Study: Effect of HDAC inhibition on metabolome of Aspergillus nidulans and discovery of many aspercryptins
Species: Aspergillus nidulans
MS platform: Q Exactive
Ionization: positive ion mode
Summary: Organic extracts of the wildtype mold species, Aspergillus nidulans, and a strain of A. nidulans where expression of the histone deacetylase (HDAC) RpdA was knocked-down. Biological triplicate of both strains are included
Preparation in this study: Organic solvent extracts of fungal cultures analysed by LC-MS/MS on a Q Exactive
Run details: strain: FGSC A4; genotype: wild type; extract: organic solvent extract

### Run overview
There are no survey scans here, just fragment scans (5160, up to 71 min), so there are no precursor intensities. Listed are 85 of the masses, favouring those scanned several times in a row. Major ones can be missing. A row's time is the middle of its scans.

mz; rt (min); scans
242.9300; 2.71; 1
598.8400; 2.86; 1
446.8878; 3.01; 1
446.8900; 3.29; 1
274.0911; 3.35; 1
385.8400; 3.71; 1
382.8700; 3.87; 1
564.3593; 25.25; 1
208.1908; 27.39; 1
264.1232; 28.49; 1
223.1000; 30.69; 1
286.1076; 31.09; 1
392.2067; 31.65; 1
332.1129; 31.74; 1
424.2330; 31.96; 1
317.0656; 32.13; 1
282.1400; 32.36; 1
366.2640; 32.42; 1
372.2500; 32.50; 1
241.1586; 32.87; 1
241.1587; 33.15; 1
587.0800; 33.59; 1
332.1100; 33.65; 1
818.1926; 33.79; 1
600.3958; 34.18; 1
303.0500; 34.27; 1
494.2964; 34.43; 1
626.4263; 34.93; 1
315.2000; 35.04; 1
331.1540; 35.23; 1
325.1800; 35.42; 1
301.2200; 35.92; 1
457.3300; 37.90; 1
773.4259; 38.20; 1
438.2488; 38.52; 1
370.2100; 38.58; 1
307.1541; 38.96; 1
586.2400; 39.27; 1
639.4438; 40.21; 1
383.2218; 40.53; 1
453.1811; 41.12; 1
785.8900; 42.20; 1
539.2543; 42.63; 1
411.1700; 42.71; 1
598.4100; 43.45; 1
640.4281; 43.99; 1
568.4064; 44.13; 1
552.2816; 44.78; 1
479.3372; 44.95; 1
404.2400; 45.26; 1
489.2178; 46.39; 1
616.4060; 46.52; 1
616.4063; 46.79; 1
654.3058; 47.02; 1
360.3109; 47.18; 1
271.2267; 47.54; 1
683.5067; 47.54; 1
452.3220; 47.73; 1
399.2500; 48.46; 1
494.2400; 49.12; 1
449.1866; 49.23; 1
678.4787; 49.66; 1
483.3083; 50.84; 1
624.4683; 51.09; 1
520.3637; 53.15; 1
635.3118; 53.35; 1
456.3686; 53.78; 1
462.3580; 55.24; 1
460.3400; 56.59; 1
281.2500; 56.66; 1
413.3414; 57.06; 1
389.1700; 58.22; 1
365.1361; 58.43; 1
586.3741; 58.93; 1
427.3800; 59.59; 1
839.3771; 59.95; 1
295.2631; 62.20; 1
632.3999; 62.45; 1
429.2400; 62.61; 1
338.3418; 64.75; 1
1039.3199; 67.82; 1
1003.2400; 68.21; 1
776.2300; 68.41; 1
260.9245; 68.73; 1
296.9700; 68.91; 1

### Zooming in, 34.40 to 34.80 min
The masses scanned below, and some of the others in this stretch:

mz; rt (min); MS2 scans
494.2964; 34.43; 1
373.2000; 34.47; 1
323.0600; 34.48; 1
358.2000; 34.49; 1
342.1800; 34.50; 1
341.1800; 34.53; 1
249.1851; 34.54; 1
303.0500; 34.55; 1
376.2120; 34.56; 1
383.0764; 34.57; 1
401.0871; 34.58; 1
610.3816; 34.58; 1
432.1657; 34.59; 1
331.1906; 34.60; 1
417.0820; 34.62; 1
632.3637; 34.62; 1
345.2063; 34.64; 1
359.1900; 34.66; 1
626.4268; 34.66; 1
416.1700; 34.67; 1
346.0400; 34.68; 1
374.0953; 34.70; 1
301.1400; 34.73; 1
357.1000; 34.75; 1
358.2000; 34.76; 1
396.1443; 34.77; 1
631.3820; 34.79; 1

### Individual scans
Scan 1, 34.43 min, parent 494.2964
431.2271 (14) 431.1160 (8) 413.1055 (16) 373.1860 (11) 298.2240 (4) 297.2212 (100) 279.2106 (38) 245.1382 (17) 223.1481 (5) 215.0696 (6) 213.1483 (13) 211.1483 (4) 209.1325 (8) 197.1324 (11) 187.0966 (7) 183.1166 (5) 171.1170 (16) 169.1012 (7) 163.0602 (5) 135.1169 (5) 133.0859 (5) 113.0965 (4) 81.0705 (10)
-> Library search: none. Ranked ion formulas (unconfirmed): C23H44NO10+, score 0.47. Fragments with one fitting formula: 171.1170 C13H15+, 169.1012 C13H13+, 135.1169 C10H15+, 81.0705 C6H9+.

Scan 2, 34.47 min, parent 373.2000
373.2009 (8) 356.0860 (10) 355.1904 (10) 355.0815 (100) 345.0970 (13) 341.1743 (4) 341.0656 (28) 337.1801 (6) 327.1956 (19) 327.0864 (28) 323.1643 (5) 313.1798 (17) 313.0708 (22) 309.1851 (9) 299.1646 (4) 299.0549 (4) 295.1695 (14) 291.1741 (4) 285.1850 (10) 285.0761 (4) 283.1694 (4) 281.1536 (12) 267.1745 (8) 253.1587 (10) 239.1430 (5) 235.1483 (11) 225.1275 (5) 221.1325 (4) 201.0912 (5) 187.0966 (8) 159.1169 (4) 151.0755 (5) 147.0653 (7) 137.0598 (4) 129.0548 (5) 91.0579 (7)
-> Reads as metal adduct ion.

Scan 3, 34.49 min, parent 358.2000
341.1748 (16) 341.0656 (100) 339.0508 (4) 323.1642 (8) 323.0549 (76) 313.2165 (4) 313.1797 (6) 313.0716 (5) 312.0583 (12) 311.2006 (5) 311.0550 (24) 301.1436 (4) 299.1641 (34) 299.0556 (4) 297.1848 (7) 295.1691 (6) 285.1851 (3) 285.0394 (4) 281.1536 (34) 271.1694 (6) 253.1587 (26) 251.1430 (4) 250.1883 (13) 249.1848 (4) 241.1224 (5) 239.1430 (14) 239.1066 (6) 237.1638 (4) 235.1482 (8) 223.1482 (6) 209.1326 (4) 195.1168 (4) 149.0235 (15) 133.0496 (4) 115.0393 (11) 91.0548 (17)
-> Reads as metal adduct ion.

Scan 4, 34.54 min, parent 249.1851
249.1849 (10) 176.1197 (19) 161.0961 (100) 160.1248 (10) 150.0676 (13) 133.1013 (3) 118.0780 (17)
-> Ion formula C16H25O2+; adduct and structure open.
Fragment ions:
249.1849: precursor
176.1197: C12H16O+•
161.0961: C11H13O+ loss of C5H12O
160.1248: C12H16+•
150.0676: C9H10O2+•
118.0780: C9H10+•

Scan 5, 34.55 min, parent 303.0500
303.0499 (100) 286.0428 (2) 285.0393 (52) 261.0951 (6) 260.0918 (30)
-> Ion formula C15H11O7+; adduct and structure open.
Fragment ions:
303.0499: precursor
285.0393: C15H9O6+ loss of H2O

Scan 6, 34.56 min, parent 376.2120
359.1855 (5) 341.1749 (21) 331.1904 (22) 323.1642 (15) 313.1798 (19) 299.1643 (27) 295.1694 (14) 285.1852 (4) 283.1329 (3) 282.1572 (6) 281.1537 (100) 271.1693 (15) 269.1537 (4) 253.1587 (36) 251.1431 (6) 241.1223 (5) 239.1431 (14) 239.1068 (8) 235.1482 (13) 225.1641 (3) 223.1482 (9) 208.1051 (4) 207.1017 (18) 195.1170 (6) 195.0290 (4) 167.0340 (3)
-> Ion formula C21H30NO5+; adduct and structure open.
Fragment ions:
359.1855: C21H27O5+ loss of NH3
341.1749: C21H25O4+ loss of H2O + NH3
331.1904: C20H27O4+ loss of CH3NO
323.1642: C21H23O3+ loss of 2 H2O + NH3
313.1798: C20H25O3+ loss of CH5NO2
299.1643: C19H23O3+ loss of C2H7NO2
295.1694: C20H23O2+
285.1852: C19H25O2+ loss of C2H5NO3
281.1537: C19H21O2+
271.1693: C18H23O2+
253.1587: C18H21O+
251.1431: C18H19O+
241.1223: C16H17O2+
239.1431: C17H19O+
235.1482: C18H19+
223.1482: C17H19+
207.1017: C12H15O3+
195.1170: C15H15+
195.0290: C9H7O5+

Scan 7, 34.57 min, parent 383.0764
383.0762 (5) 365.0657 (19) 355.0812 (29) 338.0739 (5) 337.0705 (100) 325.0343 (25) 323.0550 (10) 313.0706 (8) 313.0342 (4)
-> Ion formula C20H15O8+; adduct and structure open.
Fragment ions:
383.0762: precursor
365.0657: C20H13O7+ loss of H2O
355.0812: C19H15O7+ loss of CO
337.0705: C19H13O6+ loss of CH2O2
325.0343: C17H9O7+ loss of C3H6O
323.0550: C18H11O6+ loss of C2H4O2
313.0706: C17H13O6+ loss of C3H2O2

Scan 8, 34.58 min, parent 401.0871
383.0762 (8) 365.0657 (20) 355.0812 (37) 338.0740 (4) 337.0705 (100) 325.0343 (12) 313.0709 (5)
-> Ion formula C20H17O9+; adduct and structure open. Likely class: Anthracenes.
Fragment ions:
383.0762: C20H15O8+ loss of H2O
365.0657: C20H13O7+ loss of 2 H2O
355.0812: C19H15O7+ loss of CH2O2
337.0705: C19H13O6+ loss of CH2O2 + H2O
325.0343: C17H9O7+ loss of C3H8O2
313.0709: C17H13O6+ loss of C3H4O3

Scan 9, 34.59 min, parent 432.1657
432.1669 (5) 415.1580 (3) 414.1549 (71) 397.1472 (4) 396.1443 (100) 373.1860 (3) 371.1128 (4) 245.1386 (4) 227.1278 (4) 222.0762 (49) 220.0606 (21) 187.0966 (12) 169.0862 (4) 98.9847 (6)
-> C22H26NO8+; most likely C22H25NO8 as [M+H]+. No structure assigned.
Fragment ions:
432.1669: precursor
414.1549: C22H24NO7+ loss of H2O
396.1443: C22H22NO6+ loss of 2 H2O
371.1128: C20H19O7+ loss of C2H7NO
245.1386: C12H21O5+
227.1278: C12H19O4+
222.0762: C11H12NO4+
220.0606: C11H10NO4+
187.0966: C9H15O4+

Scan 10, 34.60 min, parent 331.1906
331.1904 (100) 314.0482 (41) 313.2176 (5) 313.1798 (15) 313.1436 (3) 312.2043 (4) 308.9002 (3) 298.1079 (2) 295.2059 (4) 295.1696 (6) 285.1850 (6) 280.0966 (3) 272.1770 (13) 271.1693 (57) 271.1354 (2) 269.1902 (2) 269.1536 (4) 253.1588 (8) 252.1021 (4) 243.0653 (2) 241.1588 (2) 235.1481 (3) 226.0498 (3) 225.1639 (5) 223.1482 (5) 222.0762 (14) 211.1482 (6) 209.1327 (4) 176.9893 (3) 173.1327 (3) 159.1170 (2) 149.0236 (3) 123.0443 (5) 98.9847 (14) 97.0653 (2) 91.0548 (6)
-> Ion formula C20H27O4+; adduct and structure open.
Fragment ions:
331.1904: precursor
313.1798: C20H25O3+ loss of H2O
295.1696: C20H23O2+ loss of 2 H2O
285.1850: C19H25O2+ loss of CH2O2
272.1770: C18H24O2+•
271.1693: C18H23O2+ loss of C2H4O2
269.1902: C19H25O+ loss of CH2O3
269.1536: C18H21O2+ loss of C2H6O2
253.1588: C18H21O+ loss of C2H6O3
241.1588: C17H21O+ loss of C3H6O3
235.1481: C18H19+
225.1639: C17H21+
223.1482: C17H19+
211.1482: C16H19+
209.1327: C16H17+
173.1327: C13H17+
159.1170: C12H15+
149.0236: C8H5O3+
123.0443: C7H7O2+
91.0548: C7H7+

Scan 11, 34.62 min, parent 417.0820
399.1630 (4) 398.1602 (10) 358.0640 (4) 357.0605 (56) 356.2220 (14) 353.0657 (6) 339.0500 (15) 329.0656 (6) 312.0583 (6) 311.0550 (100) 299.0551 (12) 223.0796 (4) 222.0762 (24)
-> C20H17O10+; most likely C20H16O10 as [M+H]+. No structure assigned.
Fragment ions:
357.0605: C18H13O8+ loss of C2H4O2
353.0657: C19H13O7+ loss of CH2O2 + H2O
339.0500: C18H11O7+ loss of C2H6O3
329.0656: C17H13O7+ loss of C3H4O3
311.0550: C17H11O6+
299.0551: C16H11O6+

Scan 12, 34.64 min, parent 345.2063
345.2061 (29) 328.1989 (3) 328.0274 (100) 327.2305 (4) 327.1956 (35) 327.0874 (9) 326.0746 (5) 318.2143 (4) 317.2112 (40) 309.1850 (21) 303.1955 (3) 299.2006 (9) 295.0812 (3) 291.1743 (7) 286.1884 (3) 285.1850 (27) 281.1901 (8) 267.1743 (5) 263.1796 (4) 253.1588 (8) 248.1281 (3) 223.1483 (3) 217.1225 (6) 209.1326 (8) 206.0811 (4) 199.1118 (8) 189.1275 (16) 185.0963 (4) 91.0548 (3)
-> C21H29O4+; most likely C21H28O4 as [M+H]+. No structure assigned.
Fragment ions:
345.2061: precursor
327.1956: C21H27O3+ loss of H2O
317.2112: C20H29O3+ loss of CO
309.1850: C21H25O2+ loss of 2 H2O
299.2006: C20H27O2+ loss of CH2O2
291.1743: C21H23O+ loss of 3 H2O
285.1850: C19H25O2+ loss of C2H4O2
281.1901: C20H25O+ loss of CH2O2 + H2O
267.1743: C19H23O+ loss of C2H6O3
253.1588: C18H21O+ loss of C3H8O3
217.1225: C14H17O2+
209.1326: C16H17+
199.1118: C14H15O+
189.1275: C13H17O+

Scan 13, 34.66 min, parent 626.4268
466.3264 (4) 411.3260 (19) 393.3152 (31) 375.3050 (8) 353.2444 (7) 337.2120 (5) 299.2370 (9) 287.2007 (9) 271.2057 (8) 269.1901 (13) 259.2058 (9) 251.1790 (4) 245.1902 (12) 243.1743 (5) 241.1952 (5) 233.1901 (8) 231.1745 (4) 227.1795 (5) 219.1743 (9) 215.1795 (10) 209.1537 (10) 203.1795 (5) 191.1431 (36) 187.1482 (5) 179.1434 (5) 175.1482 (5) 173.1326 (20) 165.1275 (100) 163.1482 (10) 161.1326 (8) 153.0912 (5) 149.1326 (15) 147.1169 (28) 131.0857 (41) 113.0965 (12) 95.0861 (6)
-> C34H60NO9+; most likely C34H56O9 as [M+NH4]+. No structure assigned.
Fragment ions:
299.2370: C21H31O+
287.2007: C19H27O2+
271.2057: C19H27O+
269.1901: C19H25O+
259.2058: C18H27O+
245.1902: C17H25O+
243.1743: C17H23O+
241.1952: C18H25+
233.1901: C16H25O+
231.1745: C16H23O+
227.1795: C17H23+
219.1743: C15H23O+
215.1795: C16H23+
209.1537: C13H21O2+
203.1795: C15H23+
191.1431: C13H19O+
187.1482: C14H19+
179.1434: C12H19O+
175.1482: C13H19+
173.1326: C13H17+
165.1275: C11H17O+
163.1482: C12H19+
161.1326: C12H17+
153.0912: C9H13O2+
149.1326: C11H17+
147.1169: C11H15+
131.0857: C10H11+
113.0965: C7H13O+
95.0861: C7H11+

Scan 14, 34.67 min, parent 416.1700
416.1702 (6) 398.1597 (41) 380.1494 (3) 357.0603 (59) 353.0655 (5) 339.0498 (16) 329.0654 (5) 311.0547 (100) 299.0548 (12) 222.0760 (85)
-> C22H26NO7+; most likely C22H25NO7 as [M+H]+. No structure assigned. Much of the strong signal is not assigned to this ion.

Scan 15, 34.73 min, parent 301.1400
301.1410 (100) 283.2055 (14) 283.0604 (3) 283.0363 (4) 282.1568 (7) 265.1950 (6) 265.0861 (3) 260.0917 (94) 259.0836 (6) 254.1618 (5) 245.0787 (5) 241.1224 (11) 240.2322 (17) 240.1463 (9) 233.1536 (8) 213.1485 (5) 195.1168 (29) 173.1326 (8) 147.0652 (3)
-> Best ion formula, uncertain: C13H21N2O6+. This spectrum alone may not be enough to confirm it.

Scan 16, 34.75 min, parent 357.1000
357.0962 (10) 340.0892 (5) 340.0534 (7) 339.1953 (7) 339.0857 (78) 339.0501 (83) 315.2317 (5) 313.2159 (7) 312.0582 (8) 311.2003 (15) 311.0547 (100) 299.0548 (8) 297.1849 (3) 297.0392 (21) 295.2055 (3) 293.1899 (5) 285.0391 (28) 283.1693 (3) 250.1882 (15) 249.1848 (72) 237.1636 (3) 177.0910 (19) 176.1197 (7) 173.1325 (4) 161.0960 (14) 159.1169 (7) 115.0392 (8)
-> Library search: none. Formula: undetermined. Fragments with one fitting formula: 159.1169 C12H15+, 115.0392 C5H7O3+.

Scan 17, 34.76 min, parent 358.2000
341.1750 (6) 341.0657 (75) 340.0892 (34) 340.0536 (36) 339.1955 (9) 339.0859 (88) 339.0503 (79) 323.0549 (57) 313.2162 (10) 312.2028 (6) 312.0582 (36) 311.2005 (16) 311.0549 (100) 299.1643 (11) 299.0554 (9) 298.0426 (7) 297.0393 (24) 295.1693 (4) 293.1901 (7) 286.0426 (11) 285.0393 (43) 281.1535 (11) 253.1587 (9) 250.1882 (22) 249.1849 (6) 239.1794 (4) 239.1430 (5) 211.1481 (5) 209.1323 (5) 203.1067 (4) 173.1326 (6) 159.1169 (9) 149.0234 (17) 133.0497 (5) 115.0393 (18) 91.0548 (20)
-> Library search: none. Formula: undetermined. Fragments with one fitting formula: 173.1326 C13H17+, 159.1169 C12H15+, 115.0393 C5H7O3+, 91.0548 C7H7+.

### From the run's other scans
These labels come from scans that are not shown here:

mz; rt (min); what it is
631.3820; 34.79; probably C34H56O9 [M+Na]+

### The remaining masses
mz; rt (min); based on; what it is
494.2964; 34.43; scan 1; not assigned
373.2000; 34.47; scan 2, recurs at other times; probably a metal adduct ion (perhaps background, or a peak's tail)
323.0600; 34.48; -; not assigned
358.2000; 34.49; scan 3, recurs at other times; probably a metal adduct ion (perhaps background, or a peak's tail)
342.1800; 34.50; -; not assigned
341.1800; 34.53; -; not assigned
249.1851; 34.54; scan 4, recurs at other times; C16H25O2+ (perhaps background, or a peak's tail)
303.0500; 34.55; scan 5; C15H11O7+
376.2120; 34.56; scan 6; C21H30NO5+
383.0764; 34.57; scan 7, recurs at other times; C20H15O8+ (perhaps background, or a peak's tail)
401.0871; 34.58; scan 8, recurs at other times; C20H17O9+ (perhaps background, or a peak's tail)
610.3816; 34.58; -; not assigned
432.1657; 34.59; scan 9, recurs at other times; probably C22H25NO8 [M+H]+ (perhaps background, or a peak's tail)
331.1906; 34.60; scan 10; C20H27O4+
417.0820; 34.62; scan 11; probably C20H16O10 [M+H]+
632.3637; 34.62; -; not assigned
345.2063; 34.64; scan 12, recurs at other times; probably C21H28O4 [M+H]+ (perhaps background, or a peak's tail)
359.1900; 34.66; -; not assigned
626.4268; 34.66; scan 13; probably C34H56O9 [M+NH4]+
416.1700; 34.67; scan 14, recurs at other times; probably C22H25NO7 [M+H]+ (the spectrum may be mixed) (perhaps background, or a peak's tail)
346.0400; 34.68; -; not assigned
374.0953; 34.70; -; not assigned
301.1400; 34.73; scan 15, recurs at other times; tentatively C13H21N2O6+ (perhaps background, or a peak's tail)
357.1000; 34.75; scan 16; not assigned
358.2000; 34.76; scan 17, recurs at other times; not assigned (perhaps background, or a peak's tail)
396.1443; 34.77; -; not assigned